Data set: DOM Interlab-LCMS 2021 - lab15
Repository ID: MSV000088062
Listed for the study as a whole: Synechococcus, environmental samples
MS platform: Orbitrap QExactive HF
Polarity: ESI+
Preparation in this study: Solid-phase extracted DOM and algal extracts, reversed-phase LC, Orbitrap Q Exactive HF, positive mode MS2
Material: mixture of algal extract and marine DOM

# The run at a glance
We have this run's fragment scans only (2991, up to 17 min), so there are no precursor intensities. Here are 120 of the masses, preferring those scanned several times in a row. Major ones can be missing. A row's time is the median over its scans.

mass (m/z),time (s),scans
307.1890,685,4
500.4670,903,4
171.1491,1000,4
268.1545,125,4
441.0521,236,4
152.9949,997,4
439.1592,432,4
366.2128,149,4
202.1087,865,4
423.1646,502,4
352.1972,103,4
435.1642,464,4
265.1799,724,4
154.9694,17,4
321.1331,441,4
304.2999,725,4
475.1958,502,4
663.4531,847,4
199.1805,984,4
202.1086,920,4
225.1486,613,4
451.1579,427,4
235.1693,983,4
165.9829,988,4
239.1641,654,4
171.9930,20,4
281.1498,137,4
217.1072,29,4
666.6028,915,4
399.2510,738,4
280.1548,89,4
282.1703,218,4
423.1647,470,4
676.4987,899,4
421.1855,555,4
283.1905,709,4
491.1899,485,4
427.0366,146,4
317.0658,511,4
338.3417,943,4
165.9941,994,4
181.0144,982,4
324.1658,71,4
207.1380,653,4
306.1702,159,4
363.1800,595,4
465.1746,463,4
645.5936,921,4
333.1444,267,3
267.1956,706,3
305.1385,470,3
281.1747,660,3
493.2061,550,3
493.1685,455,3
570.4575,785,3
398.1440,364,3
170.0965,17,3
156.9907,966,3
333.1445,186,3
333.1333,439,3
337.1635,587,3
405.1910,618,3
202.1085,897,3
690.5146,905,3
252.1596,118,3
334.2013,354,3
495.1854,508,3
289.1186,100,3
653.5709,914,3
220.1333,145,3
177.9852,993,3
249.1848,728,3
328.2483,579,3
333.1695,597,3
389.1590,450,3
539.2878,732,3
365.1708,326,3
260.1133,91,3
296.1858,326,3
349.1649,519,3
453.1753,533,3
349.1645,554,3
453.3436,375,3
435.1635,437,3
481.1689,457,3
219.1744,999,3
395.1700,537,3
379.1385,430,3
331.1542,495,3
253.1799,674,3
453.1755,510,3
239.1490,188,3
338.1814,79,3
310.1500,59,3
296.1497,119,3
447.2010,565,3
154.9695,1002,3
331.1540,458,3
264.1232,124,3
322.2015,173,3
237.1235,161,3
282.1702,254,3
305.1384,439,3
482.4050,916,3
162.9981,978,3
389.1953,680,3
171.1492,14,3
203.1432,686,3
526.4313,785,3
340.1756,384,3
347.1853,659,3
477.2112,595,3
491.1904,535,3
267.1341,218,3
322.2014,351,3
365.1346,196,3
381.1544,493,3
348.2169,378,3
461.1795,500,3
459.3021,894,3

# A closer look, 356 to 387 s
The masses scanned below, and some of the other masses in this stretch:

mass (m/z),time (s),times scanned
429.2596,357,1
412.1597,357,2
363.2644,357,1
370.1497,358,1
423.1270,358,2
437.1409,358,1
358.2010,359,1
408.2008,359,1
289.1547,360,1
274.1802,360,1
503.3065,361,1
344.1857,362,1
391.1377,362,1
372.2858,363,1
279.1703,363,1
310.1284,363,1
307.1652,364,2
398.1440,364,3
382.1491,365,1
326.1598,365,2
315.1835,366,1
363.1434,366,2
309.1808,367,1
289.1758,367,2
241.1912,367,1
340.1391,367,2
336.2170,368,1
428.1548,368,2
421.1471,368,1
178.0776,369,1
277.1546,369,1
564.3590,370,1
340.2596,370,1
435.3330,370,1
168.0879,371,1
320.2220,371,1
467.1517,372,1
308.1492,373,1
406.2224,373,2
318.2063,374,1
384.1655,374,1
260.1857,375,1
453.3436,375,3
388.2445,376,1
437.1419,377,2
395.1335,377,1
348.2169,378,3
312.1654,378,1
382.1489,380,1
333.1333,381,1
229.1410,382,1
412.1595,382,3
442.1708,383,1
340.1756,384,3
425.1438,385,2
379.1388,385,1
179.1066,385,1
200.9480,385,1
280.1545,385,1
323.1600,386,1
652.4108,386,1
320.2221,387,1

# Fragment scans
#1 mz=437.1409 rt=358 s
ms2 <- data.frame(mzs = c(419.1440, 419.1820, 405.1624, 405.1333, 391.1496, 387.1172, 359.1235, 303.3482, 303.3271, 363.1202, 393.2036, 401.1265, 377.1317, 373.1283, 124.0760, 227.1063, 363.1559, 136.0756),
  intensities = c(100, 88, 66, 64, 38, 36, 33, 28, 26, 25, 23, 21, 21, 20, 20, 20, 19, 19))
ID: Low-mass fragments fit 124.0760 C7H10NO+.

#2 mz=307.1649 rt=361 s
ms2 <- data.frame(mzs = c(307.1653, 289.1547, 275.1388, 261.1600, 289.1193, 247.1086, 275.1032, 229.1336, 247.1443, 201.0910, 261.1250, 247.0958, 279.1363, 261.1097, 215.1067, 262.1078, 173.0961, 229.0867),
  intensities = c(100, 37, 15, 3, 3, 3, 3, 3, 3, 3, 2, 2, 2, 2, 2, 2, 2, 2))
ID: Ion C16H23N2O4+, likely [M+H]+ of C16H22N2O4; structure open. Confidence 0.89.
Fragment ions: 173.0961 = C12H13O+; 201.0910 = C13H13O2+; 215.1067 = C14H15O2+ (C2H8N2O2 lost); 229.0867 = C14H13O3+; 229.1336 = C14H17N2O+ (C2H6O3 lost); 247.1086 = C13H15N2O3+ (C3H8O lost); 247.1443 = C14H19N2O2+ (C2H4O2 lost); 261.1250 = C14H17N2O3+ (C2H6O lost); 261.1600 = C15H21N2O2+ (CH2O2 lost); 262.1078 = C14H16NO4+ (C2H7N lost); 289.1547 = C16H21N2O3+ (H2O lost); 307.1653 = precursor

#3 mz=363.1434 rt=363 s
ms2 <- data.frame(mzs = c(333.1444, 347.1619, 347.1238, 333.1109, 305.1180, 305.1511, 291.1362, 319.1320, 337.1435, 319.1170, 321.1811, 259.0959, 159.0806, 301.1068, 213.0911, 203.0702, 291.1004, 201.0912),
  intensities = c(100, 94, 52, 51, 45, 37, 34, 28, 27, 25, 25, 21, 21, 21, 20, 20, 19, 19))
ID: Reads as metal adduct ion. Confidence 0.59.

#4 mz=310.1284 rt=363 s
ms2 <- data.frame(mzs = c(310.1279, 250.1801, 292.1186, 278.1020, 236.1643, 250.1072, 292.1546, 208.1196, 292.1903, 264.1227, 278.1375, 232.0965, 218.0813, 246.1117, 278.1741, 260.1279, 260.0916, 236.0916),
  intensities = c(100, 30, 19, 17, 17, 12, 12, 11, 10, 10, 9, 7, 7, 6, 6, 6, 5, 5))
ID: Best ion formula, uncertain: C15H20NO6+.

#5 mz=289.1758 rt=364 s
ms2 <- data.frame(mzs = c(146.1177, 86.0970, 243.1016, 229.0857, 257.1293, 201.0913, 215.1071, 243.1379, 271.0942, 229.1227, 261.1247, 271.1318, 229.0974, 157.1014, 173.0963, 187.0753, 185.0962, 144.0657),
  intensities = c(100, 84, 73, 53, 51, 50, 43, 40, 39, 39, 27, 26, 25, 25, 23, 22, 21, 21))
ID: Ion C13H25N2O5+, likely [M+H]+ of C13H24N2O5; structure open.

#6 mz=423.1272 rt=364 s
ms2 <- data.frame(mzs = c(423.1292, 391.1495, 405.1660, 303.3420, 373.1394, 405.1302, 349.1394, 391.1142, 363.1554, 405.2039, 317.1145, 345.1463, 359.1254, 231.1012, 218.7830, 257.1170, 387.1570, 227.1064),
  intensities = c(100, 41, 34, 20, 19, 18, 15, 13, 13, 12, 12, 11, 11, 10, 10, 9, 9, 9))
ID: No annotation.

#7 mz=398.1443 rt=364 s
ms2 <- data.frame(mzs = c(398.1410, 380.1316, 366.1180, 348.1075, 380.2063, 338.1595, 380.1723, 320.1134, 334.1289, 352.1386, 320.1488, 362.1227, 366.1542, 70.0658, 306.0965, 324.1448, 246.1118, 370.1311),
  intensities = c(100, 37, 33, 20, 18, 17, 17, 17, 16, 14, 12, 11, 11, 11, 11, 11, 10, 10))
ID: Mass differences fit CH2O2 + H2O to 334.1289, C2H2O3 to 324.1448. Low-mass fragments fit 70.0658 C4H8N+. Commonly read as 70.0658 (proline immonium), though other structures fit.

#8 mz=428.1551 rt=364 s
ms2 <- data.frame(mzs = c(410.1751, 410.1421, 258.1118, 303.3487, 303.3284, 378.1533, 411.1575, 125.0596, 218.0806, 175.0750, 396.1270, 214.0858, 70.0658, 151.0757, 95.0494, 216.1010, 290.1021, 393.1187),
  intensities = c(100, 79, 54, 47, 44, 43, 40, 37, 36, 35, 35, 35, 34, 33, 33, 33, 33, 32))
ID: Mass differences fit H2O + NH3 to 393.1187. Low-mass fragments fit 95.0494 C6H7O+, 70.0658 C4H8N+. Commonly read as 70.0658 (proline immonium), though other structures fit.

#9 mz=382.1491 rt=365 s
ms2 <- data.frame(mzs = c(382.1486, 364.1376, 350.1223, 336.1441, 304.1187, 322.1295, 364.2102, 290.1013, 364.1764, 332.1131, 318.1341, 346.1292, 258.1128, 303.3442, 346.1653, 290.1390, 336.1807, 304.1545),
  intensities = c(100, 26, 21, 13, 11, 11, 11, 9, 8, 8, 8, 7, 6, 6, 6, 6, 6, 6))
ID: Mass differences fit 2 H2O to 346.1292, CH2O2 to 336.1441, C2H4O2 to 322.1295, CH2O2 + H2O to 318.1341.

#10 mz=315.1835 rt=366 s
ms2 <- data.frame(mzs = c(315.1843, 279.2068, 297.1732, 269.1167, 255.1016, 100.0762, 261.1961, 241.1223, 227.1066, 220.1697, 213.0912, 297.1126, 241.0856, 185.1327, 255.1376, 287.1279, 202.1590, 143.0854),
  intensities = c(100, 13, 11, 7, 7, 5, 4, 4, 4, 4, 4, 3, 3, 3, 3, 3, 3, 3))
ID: Mass differences fit H2O to 297.1732, HCl to 279.2068. Low-mass fragments fit 143.0854 C11H11+, 100.0762 C5H10NO+.

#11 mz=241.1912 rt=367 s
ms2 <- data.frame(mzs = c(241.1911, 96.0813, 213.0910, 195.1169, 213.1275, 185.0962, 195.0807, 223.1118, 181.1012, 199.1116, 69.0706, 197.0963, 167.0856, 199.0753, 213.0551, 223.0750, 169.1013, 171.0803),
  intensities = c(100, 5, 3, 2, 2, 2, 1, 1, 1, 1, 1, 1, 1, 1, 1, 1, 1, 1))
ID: Best ion formula, uncertain: C13H25N2O2+. This scan alone may not settle the call.

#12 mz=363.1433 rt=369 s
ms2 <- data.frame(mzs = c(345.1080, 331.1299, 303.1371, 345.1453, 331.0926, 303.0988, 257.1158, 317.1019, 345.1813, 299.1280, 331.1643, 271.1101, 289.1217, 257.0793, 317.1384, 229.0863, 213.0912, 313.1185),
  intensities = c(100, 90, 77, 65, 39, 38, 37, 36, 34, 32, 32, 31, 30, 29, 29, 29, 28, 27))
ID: Mass differences fit CH2O2 to 317.1384, C2H6O to 317.1019, CH2O2 + H2O to 299.1280.

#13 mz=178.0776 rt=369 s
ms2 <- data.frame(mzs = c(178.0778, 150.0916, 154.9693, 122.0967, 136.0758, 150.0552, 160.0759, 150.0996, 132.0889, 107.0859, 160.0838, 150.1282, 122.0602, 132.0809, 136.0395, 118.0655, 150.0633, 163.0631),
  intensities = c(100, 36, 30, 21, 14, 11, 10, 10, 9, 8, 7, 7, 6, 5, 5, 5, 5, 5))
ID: No annotation.

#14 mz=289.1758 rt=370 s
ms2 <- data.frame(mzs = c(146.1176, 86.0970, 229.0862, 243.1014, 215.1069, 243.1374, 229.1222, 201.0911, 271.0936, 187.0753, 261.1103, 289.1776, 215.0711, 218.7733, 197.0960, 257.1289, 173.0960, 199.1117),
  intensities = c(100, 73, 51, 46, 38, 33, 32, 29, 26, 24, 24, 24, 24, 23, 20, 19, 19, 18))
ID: Ion formula C13H25N2O5+; adduct and structure open. This scan alone may not settle the call.

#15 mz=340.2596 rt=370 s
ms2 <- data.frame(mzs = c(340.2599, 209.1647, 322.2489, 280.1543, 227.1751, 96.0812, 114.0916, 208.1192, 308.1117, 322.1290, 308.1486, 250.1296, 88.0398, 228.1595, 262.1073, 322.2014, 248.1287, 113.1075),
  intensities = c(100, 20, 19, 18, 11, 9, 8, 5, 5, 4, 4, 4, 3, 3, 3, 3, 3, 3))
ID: Best ion formula, uncertain: C18H34N3O3+.

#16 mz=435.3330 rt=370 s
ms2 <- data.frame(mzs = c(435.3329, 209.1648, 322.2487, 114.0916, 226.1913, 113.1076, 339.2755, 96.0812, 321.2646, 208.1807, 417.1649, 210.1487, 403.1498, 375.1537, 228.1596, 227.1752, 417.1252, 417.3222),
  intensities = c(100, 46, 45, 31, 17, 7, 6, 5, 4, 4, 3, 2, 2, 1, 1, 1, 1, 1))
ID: Best ion formula, uncertain: C24H43N4O3+. Confidence 0.57.
Fragment ions: 96.0812 = C6H10N+; 113.1076 = C6H13N2+; 114.0916 = C6H12NO+; 208.1807 = C12H22N3+; 209.1648 = C12H21N2O+; 226.1913 = C12H24N3O+; 322.2487 = C18H32N3O2+; 339.2755 = C18H35N4O2+ (C6H8O lost); 435.3329 = precursor

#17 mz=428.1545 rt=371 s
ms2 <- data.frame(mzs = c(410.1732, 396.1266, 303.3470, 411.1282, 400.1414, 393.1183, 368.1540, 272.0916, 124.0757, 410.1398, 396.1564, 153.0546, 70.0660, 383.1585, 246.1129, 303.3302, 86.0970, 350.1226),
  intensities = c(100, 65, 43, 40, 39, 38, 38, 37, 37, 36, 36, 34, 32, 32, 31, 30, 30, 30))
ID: Best ion formula, uncertain: C19H26NO10+. This spectrum alone may not be enough to confirm it. Confidence 0.57.
Fragment ions: 153.0546 = C8H9O3+; 246.1129 = C14H16NO3+; 350.1226 = C14H22O10+•; 383.1585 = C18H25NO8+•; 393.1183 = C19H21O9+ (H2O + NH3 lost)

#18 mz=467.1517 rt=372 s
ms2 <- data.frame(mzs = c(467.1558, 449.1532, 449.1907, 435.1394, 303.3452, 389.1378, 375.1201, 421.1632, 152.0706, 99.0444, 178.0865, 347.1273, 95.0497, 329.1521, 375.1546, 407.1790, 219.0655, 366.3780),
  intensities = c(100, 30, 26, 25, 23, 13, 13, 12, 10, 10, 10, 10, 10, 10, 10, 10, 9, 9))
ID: Low-mass fragments fit 99.0444 C5H7O2+, 95.0497 C6H7O+.

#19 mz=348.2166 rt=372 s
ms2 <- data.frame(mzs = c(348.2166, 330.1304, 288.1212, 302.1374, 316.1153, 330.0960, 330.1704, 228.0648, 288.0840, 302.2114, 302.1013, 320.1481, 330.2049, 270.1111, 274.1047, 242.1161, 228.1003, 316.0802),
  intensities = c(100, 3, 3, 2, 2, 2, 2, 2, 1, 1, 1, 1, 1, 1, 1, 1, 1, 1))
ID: Mass differences fit CH2O2 to 302.2114.

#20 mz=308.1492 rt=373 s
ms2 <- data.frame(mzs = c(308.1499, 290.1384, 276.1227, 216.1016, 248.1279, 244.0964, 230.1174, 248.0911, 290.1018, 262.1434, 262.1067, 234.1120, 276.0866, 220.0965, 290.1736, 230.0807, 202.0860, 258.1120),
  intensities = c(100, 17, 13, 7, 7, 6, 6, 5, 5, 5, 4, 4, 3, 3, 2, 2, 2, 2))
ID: Ion formula C16H22NO5+; adduct and structure open.

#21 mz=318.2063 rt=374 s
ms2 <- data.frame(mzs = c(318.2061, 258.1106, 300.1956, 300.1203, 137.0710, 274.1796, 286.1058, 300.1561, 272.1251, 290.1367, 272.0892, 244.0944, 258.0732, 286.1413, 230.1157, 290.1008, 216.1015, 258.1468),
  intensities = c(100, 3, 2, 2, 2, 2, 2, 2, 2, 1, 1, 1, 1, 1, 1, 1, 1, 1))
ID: Best ion formula, uncertain: C19H28NO3+.

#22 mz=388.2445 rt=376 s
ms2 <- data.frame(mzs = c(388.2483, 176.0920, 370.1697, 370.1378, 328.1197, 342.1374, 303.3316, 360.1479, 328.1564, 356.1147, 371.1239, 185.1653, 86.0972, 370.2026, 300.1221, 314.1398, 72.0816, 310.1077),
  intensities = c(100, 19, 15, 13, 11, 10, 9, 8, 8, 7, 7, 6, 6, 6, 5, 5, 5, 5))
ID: Best ion formula, uncertain: C18H34N3O6+. This scan alone may not settle the call.

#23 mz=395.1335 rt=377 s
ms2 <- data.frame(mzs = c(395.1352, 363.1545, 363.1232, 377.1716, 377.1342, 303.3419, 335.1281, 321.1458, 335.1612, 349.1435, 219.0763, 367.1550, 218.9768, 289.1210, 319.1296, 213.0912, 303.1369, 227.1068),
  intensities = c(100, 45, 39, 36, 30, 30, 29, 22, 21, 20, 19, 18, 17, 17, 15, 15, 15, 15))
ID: Best ion formula, uncertain: C19H23O9+. This spectrum alone may not be enough to confirm it.

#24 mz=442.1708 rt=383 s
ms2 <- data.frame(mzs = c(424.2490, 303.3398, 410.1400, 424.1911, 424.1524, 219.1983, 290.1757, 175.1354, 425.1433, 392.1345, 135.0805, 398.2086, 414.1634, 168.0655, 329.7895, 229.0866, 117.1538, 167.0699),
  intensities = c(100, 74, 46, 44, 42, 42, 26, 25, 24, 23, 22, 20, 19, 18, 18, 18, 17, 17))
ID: No annotation.

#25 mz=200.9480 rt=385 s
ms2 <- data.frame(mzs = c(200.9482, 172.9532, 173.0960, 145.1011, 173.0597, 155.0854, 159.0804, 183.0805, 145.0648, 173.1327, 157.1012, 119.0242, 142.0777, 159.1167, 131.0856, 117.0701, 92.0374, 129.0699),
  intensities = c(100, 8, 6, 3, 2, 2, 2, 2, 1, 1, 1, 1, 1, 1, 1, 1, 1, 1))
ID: Mass differences fit CO to 172.9532.

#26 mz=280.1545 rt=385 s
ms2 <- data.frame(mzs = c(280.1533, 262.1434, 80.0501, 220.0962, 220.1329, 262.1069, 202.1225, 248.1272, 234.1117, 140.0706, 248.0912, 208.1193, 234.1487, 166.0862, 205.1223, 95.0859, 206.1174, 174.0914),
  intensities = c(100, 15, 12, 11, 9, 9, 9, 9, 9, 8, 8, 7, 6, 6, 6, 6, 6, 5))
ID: Mass differences fit C2H5NO2 to 205.1223. Low-mass fragments fit 95.0859 C7H11+, 80.0501 C5H6N+.

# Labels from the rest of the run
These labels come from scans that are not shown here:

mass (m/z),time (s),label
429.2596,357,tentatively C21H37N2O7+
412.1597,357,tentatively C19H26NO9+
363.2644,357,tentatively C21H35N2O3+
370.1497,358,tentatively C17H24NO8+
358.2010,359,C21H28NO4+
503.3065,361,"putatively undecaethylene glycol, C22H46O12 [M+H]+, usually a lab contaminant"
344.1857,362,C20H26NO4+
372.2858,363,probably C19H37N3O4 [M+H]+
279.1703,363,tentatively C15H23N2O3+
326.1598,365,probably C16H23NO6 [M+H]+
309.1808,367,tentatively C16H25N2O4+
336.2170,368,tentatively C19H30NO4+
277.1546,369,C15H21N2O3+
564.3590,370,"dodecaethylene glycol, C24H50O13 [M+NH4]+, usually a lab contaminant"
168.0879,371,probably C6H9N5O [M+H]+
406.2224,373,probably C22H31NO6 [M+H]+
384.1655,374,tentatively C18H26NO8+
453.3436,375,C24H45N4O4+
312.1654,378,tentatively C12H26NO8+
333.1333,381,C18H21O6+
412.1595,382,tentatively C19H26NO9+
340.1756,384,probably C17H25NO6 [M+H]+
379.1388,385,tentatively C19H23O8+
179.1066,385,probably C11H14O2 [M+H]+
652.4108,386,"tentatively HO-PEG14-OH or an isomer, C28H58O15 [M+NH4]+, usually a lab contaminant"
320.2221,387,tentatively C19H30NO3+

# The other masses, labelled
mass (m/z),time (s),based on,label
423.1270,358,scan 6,unlabelled
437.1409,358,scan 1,unlabelled
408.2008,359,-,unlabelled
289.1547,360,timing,probably [M+H-H2O]+ of the molecule that gives 307.1652 (C16H22N2O4)
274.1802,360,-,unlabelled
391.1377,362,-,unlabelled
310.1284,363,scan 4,tentatively C15H20NO6+
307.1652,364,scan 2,probably C16H22N2O4 [M+H]+
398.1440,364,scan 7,unlabelled
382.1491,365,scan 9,unlabelled
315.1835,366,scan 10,unlabelled
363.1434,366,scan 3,probably a metal adduct ion
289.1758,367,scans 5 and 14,probably C13H24N2O5 [M+H]+
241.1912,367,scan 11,tentatively C13H25N2O2+
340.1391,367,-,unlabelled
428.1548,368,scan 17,tentatively C19H26NO10+
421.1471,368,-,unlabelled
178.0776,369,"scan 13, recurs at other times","unlabelled (perhaps background, or a peak's tail)"
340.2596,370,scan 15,tentatively C18H34N3O3+
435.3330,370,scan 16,tentatively C24H43N4O3+
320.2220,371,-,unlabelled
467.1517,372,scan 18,unlabelled
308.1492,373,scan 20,probably C16H22NO5+
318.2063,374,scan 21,tentatively C19H28NO3+
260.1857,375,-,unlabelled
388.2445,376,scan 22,tentatively C18H34N3O6+
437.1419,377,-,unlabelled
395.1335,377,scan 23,tentatively C19H23O9+
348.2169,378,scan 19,unlabelled
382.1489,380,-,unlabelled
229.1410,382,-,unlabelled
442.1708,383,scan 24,unlabelled
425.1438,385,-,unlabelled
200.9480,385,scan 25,unlabelled
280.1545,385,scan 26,unlabelled
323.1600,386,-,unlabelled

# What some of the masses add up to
- At 364 s, 2 masses probably come from one molecule, C16H22N2O4: 307.1652 [M+H]+ and 289.1547 [M+H-H2O]+.